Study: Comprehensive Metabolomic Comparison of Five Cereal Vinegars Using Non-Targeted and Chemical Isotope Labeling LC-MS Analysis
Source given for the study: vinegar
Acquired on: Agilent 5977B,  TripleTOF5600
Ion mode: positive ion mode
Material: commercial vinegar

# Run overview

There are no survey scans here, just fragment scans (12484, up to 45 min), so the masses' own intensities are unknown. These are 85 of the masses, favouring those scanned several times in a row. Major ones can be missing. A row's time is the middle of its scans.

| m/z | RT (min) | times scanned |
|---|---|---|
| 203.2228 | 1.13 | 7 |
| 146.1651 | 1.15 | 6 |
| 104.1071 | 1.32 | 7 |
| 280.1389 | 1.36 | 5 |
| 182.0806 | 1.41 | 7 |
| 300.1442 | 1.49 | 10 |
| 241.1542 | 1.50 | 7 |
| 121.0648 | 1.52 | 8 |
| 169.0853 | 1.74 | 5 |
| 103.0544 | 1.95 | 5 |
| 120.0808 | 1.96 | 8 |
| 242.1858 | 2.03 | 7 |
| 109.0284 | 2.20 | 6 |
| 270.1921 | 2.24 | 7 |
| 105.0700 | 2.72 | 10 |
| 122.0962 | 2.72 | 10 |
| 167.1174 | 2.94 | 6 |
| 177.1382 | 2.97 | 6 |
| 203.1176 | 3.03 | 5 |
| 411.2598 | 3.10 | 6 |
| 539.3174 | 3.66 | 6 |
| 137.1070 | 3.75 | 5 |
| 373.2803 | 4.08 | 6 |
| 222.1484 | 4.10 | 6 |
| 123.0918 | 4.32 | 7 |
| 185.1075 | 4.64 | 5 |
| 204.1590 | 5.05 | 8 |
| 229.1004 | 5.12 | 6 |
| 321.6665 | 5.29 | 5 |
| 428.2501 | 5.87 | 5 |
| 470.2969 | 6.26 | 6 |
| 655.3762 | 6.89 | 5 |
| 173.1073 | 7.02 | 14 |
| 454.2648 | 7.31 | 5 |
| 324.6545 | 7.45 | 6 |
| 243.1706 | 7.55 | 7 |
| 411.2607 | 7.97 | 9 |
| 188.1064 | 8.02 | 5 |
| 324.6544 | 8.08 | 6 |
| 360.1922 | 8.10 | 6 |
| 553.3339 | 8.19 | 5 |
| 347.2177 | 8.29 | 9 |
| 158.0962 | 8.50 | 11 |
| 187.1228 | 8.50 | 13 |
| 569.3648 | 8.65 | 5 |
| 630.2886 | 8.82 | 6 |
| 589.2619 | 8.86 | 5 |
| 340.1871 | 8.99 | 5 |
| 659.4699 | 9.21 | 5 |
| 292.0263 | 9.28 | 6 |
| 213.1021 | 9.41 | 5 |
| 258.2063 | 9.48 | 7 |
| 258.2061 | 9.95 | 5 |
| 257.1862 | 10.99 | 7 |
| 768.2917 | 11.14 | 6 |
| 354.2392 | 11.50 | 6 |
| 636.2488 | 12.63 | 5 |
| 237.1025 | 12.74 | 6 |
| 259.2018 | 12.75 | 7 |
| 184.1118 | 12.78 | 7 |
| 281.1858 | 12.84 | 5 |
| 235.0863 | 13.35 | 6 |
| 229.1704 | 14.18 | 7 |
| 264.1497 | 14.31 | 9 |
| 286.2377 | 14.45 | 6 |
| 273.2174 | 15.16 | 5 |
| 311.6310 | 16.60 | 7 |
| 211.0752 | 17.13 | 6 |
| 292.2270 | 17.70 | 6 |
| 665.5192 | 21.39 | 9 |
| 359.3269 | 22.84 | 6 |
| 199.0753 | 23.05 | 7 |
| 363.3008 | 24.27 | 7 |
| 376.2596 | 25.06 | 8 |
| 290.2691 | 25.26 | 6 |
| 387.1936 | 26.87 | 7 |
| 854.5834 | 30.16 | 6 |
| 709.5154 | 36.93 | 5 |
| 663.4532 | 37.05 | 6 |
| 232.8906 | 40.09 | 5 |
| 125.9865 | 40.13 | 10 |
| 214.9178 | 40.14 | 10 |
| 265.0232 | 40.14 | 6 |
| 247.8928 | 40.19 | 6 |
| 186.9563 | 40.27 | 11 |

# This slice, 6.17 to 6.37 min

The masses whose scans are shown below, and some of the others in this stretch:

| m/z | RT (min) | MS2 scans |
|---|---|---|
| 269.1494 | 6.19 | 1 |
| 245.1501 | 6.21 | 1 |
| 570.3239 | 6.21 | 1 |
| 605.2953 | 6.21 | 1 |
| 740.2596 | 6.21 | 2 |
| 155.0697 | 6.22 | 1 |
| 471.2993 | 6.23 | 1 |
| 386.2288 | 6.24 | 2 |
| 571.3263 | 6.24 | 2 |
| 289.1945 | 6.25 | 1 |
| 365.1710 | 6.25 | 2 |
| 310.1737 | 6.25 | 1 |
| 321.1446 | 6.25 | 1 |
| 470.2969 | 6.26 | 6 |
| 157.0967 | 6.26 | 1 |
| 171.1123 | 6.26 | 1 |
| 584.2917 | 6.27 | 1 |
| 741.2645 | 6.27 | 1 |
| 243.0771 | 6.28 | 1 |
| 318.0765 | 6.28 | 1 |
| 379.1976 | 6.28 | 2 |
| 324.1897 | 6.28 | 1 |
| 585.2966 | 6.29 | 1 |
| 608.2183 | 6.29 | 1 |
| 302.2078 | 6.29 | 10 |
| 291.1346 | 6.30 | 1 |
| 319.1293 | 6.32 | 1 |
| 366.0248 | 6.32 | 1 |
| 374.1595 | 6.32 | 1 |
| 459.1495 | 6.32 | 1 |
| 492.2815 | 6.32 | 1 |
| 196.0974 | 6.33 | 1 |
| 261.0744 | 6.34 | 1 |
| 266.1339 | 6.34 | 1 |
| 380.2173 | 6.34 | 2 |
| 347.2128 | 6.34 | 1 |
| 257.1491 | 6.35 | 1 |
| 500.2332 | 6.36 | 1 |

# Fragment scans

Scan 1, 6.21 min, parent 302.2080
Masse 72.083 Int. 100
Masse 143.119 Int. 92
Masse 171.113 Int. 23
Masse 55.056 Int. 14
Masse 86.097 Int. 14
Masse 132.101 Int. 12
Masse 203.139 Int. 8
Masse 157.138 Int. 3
The ion is C14H28N3O4+. Another ion of the same compound would help confirm this. Confidence 0.92.
Peak formulas, by exact mass:
- 86.097 C5H12N+
- 143.119 C7H15N2O+
- 171.113 C8H15N2O2+
- 203.139 C9H19N2O3+ (loss of C5H9NO)

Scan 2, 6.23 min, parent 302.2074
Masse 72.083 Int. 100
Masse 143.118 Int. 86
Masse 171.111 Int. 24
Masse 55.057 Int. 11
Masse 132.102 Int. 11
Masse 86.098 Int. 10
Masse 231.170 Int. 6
The ion is C14H28N3O4+. Another ion of the same compound would help confirm this.

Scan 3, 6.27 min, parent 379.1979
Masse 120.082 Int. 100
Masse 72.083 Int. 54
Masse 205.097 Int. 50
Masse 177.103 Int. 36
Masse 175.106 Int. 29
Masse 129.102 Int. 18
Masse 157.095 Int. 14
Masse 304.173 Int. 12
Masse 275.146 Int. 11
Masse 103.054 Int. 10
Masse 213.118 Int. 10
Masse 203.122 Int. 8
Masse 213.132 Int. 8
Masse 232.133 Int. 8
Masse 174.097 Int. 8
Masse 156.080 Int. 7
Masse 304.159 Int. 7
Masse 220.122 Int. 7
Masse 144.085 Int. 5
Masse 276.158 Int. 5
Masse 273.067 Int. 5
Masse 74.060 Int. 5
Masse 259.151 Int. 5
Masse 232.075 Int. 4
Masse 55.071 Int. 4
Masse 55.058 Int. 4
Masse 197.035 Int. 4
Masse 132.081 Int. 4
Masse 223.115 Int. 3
C18H27N4O5+; most likely C18H26N4O5 as [M+H]+. No structure assigned. Confidence 0.96. Likely class: Polypeptides.
Structure candidates for C18H26N4O5 [M+H]+, most likely first:
- CC(C)C(NC(=O)CNC(=O)C(N)Cc1ccccc1)C(=O)NCC(=O)O (in silico) 16%
- something else 84%
Peak formulas, by exact mass:
- 74.060 C3H8NO+
- 103.054 C8H7+
- 120.082 C8H10N+
- 129.102 C6H13N2O+
- 156.080 C11H10N+
- 177.103 C10H13N2O+
- 205.097 C11H13N2O2+
- 213.118 C5H17N4O5+
- 232.075 C16H10NO+
- 232.133 C14H18NO2+

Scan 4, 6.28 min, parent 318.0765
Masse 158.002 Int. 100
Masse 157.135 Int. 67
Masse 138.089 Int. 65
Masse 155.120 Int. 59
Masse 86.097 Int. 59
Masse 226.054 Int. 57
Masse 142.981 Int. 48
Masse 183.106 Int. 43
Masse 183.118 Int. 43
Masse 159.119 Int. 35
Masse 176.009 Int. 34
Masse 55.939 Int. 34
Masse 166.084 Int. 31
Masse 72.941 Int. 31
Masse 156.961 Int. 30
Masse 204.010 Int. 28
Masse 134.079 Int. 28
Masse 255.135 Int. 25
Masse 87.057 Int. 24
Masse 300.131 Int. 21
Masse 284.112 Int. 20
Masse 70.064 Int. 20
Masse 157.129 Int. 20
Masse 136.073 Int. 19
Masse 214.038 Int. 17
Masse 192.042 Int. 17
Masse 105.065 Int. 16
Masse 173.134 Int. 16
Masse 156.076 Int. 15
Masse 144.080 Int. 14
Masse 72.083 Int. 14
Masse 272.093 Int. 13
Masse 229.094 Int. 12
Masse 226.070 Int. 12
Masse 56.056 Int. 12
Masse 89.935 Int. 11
Fragments with one fitting formula: 105.065 C3H9N2O2+, 86.097 C5H12N+, 70.064 C4H8N+. Often a marker: 86.097 (leucine or isoleucine immonium), 70.064 (proline immonium); isomers are possible. No formula scored well. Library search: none.

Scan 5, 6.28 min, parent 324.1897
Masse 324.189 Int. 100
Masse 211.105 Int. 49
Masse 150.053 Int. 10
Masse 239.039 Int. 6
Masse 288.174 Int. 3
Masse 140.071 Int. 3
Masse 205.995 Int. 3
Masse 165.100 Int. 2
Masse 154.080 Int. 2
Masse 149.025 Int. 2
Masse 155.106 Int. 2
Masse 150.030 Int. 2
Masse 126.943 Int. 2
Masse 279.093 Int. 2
C14H27N3NaO4+; most likely C14H27N3O4 as [M+Na]+. No structure assigned. Another ion of the same compound would help confirm this. Confidence 0.93.
Peak formulas, by exact mass:
- 140.071 C7H10NO2+
- 150.053 C6H9NNaO2+
- 165.100 C7H14N2NaO+
- 211.105 C8H16N2NaO3+
- 324.189 C14H27N3NaO4+ precursor

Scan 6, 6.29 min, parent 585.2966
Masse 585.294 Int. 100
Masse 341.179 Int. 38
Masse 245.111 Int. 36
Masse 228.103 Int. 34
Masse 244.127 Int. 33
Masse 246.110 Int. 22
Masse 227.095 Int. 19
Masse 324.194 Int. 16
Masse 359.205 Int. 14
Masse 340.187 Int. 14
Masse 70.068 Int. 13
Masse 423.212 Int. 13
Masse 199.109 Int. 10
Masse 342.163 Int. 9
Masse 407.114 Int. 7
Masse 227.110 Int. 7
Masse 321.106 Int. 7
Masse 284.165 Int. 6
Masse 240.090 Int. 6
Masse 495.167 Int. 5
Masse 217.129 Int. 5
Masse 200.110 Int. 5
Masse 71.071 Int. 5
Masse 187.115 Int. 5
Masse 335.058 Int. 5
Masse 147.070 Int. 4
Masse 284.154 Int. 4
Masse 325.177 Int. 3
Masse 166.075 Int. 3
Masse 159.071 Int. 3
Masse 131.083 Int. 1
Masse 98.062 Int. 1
C26H42N5O10+; most likely C26H41N5O10 as [M+H]+. No structure assigned. Confidence 0.87. Likely class: Polypeptides. What was isolated is the M+1 isotope of that ion.

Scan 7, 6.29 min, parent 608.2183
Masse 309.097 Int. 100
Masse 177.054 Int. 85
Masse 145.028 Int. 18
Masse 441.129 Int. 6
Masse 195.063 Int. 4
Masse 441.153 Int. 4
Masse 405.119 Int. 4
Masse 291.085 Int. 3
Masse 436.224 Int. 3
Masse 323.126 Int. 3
C25H38NO16+; most likely C25H34O16 as [M+NH4]+. No structure assigned. Confidence 0.98. Likely class: Cinnamic acids and derivatives.
Structure candidates for C25H34O16 [M+NH4]+, most likely first:
- COc1cc(C=CC(=O)OCC2OC(OC3C(O)COC(OC(CO)C(O)C(O)C=O)C3O)C(O)C2O)ccc1O 5%
- COc1cc(C=CC(=O)OCC2OC(OC3C(O)COC(OC4COC(O)C(O)C4O)C3O)C(O)C2O)ccc1O 5%
- something else 90%
Peak formulas, by exact mass:
- 145.028 C9H5O2+
- 177.054 C10H9O3+
- 309.097 C15H17O7+

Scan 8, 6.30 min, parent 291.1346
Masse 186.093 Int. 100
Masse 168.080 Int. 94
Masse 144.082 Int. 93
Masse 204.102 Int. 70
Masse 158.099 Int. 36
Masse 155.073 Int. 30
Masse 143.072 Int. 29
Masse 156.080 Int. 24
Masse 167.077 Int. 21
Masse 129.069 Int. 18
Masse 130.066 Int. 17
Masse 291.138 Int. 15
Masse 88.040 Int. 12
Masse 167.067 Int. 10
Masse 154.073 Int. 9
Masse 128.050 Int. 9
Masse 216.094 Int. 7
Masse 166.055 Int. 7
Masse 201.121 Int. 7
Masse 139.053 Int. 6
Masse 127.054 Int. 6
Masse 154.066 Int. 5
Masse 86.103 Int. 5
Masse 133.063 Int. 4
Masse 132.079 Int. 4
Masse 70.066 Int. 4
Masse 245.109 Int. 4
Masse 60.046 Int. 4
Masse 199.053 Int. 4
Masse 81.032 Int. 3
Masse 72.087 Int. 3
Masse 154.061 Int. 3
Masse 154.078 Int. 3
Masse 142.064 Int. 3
C15H19N2O4+; most likely C15H18N2O4 as [M+H]+. No structure assigned. Confidence 0.87.
Structure candidates for C15H18N2O4 [M+H]+, most likely first:
- 3-hydroxy-2-[4-(1H-indol-3-yl)butanoylamino]propanoic acid, O=C(CCCc1c[nH]c2ccccc12)NC(CO)C(=O)O (in silico) 8%
- COC(=O)C1Cc2c([nH]c3ccccc23)C(C(O)CO)N1 (in silico) 3%
- something else 89%
Peak formulas, by exact mass:
- 70.066 C4H8N+
- 88.040 C3H6NO2+
- 127.054 C10H7+
- 128.050 C9H6N+
- 129.069 C10H9+
- 130.066 C9H8N+
- 139.053 C11H7+
- 143.072 C10H9N+•
- 155.073 C11H9N+•
- 156.080 C11H10N+
- 168.080 C12H10N+
- 204.102 C12H14NO2+ (loss of C3H5NO2)

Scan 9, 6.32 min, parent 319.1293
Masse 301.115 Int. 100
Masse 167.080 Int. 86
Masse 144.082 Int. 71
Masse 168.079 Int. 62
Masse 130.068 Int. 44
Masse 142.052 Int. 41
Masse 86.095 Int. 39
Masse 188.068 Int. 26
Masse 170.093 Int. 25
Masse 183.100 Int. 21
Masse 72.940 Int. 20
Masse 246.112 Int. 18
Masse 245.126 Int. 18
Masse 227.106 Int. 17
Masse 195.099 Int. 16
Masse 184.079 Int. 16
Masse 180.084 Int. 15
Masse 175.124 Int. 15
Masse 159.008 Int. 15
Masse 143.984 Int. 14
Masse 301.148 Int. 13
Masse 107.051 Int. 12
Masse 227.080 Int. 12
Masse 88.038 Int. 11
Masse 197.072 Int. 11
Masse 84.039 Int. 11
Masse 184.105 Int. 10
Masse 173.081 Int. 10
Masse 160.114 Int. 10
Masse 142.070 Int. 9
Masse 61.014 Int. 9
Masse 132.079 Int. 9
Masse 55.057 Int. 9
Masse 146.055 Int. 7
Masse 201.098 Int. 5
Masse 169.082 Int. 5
Fragments with one fitting formula: 144.082 C10H10N+, 88.038 C3H6NO2+. No formula scored well. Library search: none.

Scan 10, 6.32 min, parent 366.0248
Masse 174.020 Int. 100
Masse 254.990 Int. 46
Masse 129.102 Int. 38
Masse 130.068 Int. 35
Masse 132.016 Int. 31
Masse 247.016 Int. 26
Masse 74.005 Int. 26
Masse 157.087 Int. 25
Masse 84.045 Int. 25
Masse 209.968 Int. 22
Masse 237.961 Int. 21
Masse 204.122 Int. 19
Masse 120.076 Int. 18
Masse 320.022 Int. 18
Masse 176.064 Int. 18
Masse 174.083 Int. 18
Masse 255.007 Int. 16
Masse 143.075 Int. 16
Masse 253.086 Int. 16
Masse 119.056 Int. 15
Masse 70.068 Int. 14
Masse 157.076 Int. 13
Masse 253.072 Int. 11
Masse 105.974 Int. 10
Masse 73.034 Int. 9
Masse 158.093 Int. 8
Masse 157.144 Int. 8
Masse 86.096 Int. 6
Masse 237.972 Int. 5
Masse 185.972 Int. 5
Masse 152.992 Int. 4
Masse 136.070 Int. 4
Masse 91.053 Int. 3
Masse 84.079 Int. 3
Fragments with one fitting formula: 157.144 C7H17N4+, 157.076 C10H9N2+, 86.096 C5H12N+, 84.045 C4H6NO+. Often a marker: 84.045 (glutamate or glutamine fragment); isomers are possible. No formula scored well. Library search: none.

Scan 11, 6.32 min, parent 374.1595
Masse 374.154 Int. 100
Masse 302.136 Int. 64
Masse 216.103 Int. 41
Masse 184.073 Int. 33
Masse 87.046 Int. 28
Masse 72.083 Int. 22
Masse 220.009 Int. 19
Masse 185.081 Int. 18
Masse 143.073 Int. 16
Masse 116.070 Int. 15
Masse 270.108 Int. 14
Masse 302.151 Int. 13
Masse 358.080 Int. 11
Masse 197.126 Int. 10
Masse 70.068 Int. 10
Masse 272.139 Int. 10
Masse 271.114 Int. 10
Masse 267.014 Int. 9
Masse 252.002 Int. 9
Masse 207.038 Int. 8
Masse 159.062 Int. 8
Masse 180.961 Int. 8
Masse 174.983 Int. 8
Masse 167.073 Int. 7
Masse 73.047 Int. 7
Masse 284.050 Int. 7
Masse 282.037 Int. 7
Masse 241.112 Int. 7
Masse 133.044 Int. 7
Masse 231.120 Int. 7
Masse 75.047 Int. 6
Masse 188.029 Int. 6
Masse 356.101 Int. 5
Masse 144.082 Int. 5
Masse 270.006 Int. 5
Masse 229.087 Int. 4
Fragments with one fitting formula: 144.082 C10H10N+, 116.070 C5H10NO2+. No formula scored well. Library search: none.

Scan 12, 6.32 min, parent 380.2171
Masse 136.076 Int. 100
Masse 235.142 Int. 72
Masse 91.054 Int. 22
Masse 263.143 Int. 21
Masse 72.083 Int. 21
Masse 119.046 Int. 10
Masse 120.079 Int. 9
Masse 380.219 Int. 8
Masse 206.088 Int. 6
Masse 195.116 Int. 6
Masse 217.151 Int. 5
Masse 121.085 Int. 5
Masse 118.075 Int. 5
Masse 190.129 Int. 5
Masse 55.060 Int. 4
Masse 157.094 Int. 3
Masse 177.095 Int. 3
Tentatively Tyr-Val-Val, CC(C)C(NC(=O)C(NC(=O)C(N)Cc1ccc(O)cc1)C(C)C)C(=O)O or a related isomer (C19H29N3O5, [M+H]+). Confidence 0.52.
Structure candidates for C19H29N3O5 [M+H]+, most likely first:
- Tyr-Val-Val, CC(C)C(NC(=O)C(NC(=O)C(N)Cc1ccc(O)cc1)C(C)C)C(=O)O 35%
- something else 65%
Peak formulas, by exact mass:
- 91.054 C7H7+
- 119.046 C3H7N2O3+
- 136.076 C8H10NO+
- 195.116 C15H15+
- 263.143 C17H17N3+•
- 380.219 C19H30N3O5+ precursor

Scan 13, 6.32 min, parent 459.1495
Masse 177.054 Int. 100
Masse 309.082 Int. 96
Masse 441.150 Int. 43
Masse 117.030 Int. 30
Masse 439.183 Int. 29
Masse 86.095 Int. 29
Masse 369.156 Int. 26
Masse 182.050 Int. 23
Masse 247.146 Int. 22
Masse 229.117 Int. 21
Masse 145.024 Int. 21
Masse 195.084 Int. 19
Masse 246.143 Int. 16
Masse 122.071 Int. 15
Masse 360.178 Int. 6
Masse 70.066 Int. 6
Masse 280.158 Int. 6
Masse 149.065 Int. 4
Fragments with one fitting formula: 86.095 C5H12N+, 70.066 C4H8N+. Often a marker: 86.095 (leucine or isoleucine immonium); isomers are possible. No formula scored well. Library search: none.

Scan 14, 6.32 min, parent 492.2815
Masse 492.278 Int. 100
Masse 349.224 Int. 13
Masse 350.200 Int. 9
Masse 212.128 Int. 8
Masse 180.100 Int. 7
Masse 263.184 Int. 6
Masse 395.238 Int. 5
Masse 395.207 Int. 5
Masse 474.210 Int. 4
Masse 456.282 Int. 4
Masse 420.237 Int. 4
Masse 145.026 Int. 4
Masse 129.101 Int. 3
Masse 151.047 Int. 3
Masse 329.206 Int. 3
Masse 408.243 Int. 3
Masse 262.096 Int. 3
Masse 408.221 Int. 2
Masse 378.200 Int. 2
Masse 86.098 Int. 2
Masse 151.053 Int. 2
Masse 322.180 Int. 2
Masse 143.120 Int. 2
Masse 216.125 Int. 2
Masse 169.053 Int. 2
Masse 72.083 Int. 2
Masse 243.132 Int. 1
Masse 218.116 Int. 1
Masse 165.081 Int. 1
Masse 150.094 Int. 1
C22H39N5NaO6+; most likely C22H39N5O6 as [M+Na]+. No structure assigned. Another ion of the same compound would help confirm this. Confidence 0.75.
Peak formulas, by exact mass:
- 145.026 C7H6NaO2+
- 169.053 C11H7NO+•
- 180.100 C8H15NNaO2+
- 212.128 C11H18NO3+
- 216.125 C11H14N5+
- 218.116 C11H17NNaO2+
- 492.278 C22H39N5NaO6+ precursor

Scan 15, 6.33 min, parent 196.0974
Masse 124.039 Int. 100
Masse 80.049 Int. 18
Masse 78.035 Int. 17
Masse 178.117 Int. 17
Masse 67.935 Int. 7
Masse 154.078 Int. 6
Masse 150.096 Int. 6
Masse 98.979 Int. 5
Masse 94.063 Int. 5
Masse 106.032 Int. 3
C10H14NO3+; most likely C10H13NO3 as [M+H]+. No structure assigned. Confidence 0.92.
Peak formulas, by exact mass:
- 78.035 C5H4N+
- 80.049 C5H6N+
- 124.039 C6H6NO2+ (loss of C4H8O)

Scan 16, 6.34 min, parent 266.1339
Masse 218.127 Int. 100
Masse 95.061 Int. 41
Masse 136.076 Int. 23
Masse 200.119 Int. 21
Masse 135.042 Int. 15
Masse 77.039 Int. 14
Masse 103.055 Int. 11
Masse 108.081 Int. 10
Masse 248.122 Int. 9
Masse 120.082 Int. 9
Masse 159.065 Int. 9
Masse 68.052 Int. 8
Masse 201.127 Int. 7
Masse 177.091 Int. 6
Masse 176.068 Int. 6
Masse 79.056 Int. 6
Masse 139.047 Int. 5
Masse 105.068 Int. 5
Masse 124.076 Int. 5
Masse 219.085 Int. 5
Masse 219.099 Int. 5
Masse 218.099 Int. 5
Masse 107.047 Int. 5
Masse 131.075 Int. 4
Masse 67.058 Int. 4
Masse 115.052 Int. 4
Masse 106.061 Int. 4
Fragments with one fitting formula: 108.081 C7H10N+, 103.055 C8H7+, 95.061 C5H7N2+, 77.039 C6H5+. Formula candidates: C9H20N3O6+, score 0.22. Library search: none.

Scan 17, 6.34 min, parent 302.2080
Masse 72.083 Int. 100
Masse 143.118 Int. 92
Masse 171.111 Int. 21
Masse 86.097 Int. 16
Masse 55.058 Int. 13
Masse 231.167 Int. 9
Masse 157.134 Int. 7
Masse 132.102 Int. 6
Ion formula probably C14H28N3O4+. The call may need more than this one scan.

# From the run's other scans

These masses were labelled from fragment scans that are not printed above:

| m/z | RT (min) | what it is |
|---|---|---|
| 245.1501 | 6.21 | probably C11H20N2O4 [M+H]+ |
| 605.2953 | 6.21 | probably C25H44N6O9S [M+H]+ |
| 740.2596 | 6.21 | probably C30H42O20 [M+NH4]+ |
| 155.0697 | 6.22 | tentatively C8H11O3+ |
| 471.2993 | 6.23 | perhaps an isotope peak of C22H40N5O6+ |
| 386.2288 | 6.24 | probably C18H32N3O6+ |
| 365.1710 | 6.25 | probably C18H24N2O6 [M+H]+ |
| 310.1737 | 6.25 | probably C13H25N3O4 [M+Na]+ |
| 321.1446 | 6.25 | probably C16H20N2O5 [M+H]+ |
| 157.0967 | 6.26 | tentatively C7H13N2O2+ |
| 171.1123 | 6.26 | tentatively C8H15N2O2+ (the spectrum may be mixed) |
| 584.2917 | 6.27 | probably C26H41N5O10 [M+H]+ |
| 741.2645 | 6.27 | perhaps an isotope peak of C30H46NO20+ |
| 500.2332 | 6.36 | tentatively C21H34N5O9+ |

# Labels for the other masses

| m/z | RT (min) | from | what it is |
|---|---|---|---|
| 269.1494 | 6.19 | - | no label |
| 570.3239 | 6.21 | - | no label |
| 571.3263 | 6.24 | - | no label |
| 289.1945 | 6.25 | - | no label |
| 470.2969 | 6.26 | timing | probably [M+H]+ of the molecule that gives 492.2815 (C22H39N5O6) |
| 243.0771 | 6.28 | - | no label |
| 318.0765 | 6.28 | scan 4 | no label |
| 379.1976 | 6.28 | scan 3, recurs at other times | probably C18H26N4O5 [M+H]+ (perhaps background, or a peak's tail) |
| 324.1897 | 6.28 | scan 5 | probably C14H27N3O4 [M+Na]+ |
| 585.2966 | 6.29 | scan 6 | perhaps an isotope peak of C26H42N5O10+ |
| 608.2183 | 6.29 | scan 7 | probably C25H34O16 [M+NH4]+ |
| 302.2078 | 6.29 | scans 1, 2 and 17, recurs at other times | probably C14H28N3O4+ (perhaps background, or a peak's tail) |
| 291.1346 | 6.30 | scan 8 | probably C15H18N2O4 [M+H]+ |
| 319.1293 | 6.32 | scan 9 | no label |
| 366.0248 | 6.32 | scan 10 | no label |
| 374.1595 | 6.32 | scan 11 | no label |
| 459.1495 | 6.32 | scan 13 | no label |
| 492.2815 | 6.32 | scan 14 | probably C22H39N5O6 [M+Na]+ |
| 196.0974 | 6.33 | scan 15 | probably C10H13NO3 [M+H]+ |
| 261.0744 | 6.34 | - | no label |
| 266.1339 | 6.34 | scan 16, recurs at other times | no label (perhaps background, or a peak's tail) |
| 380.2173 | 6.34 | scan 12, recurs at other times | tentatively Tyr-Val-Val or an isomer, C19H29N3O5 [M+H]+ (perhaps background, or a peak's tail) |
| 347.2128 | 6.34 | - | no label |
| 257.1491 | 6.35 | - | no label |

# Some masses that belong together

- At 6.32 min, 2 masses probably come from one molecule, C22H39N5O6: 492.2815 [M+Na]+ and 470.2969 [M+H]+.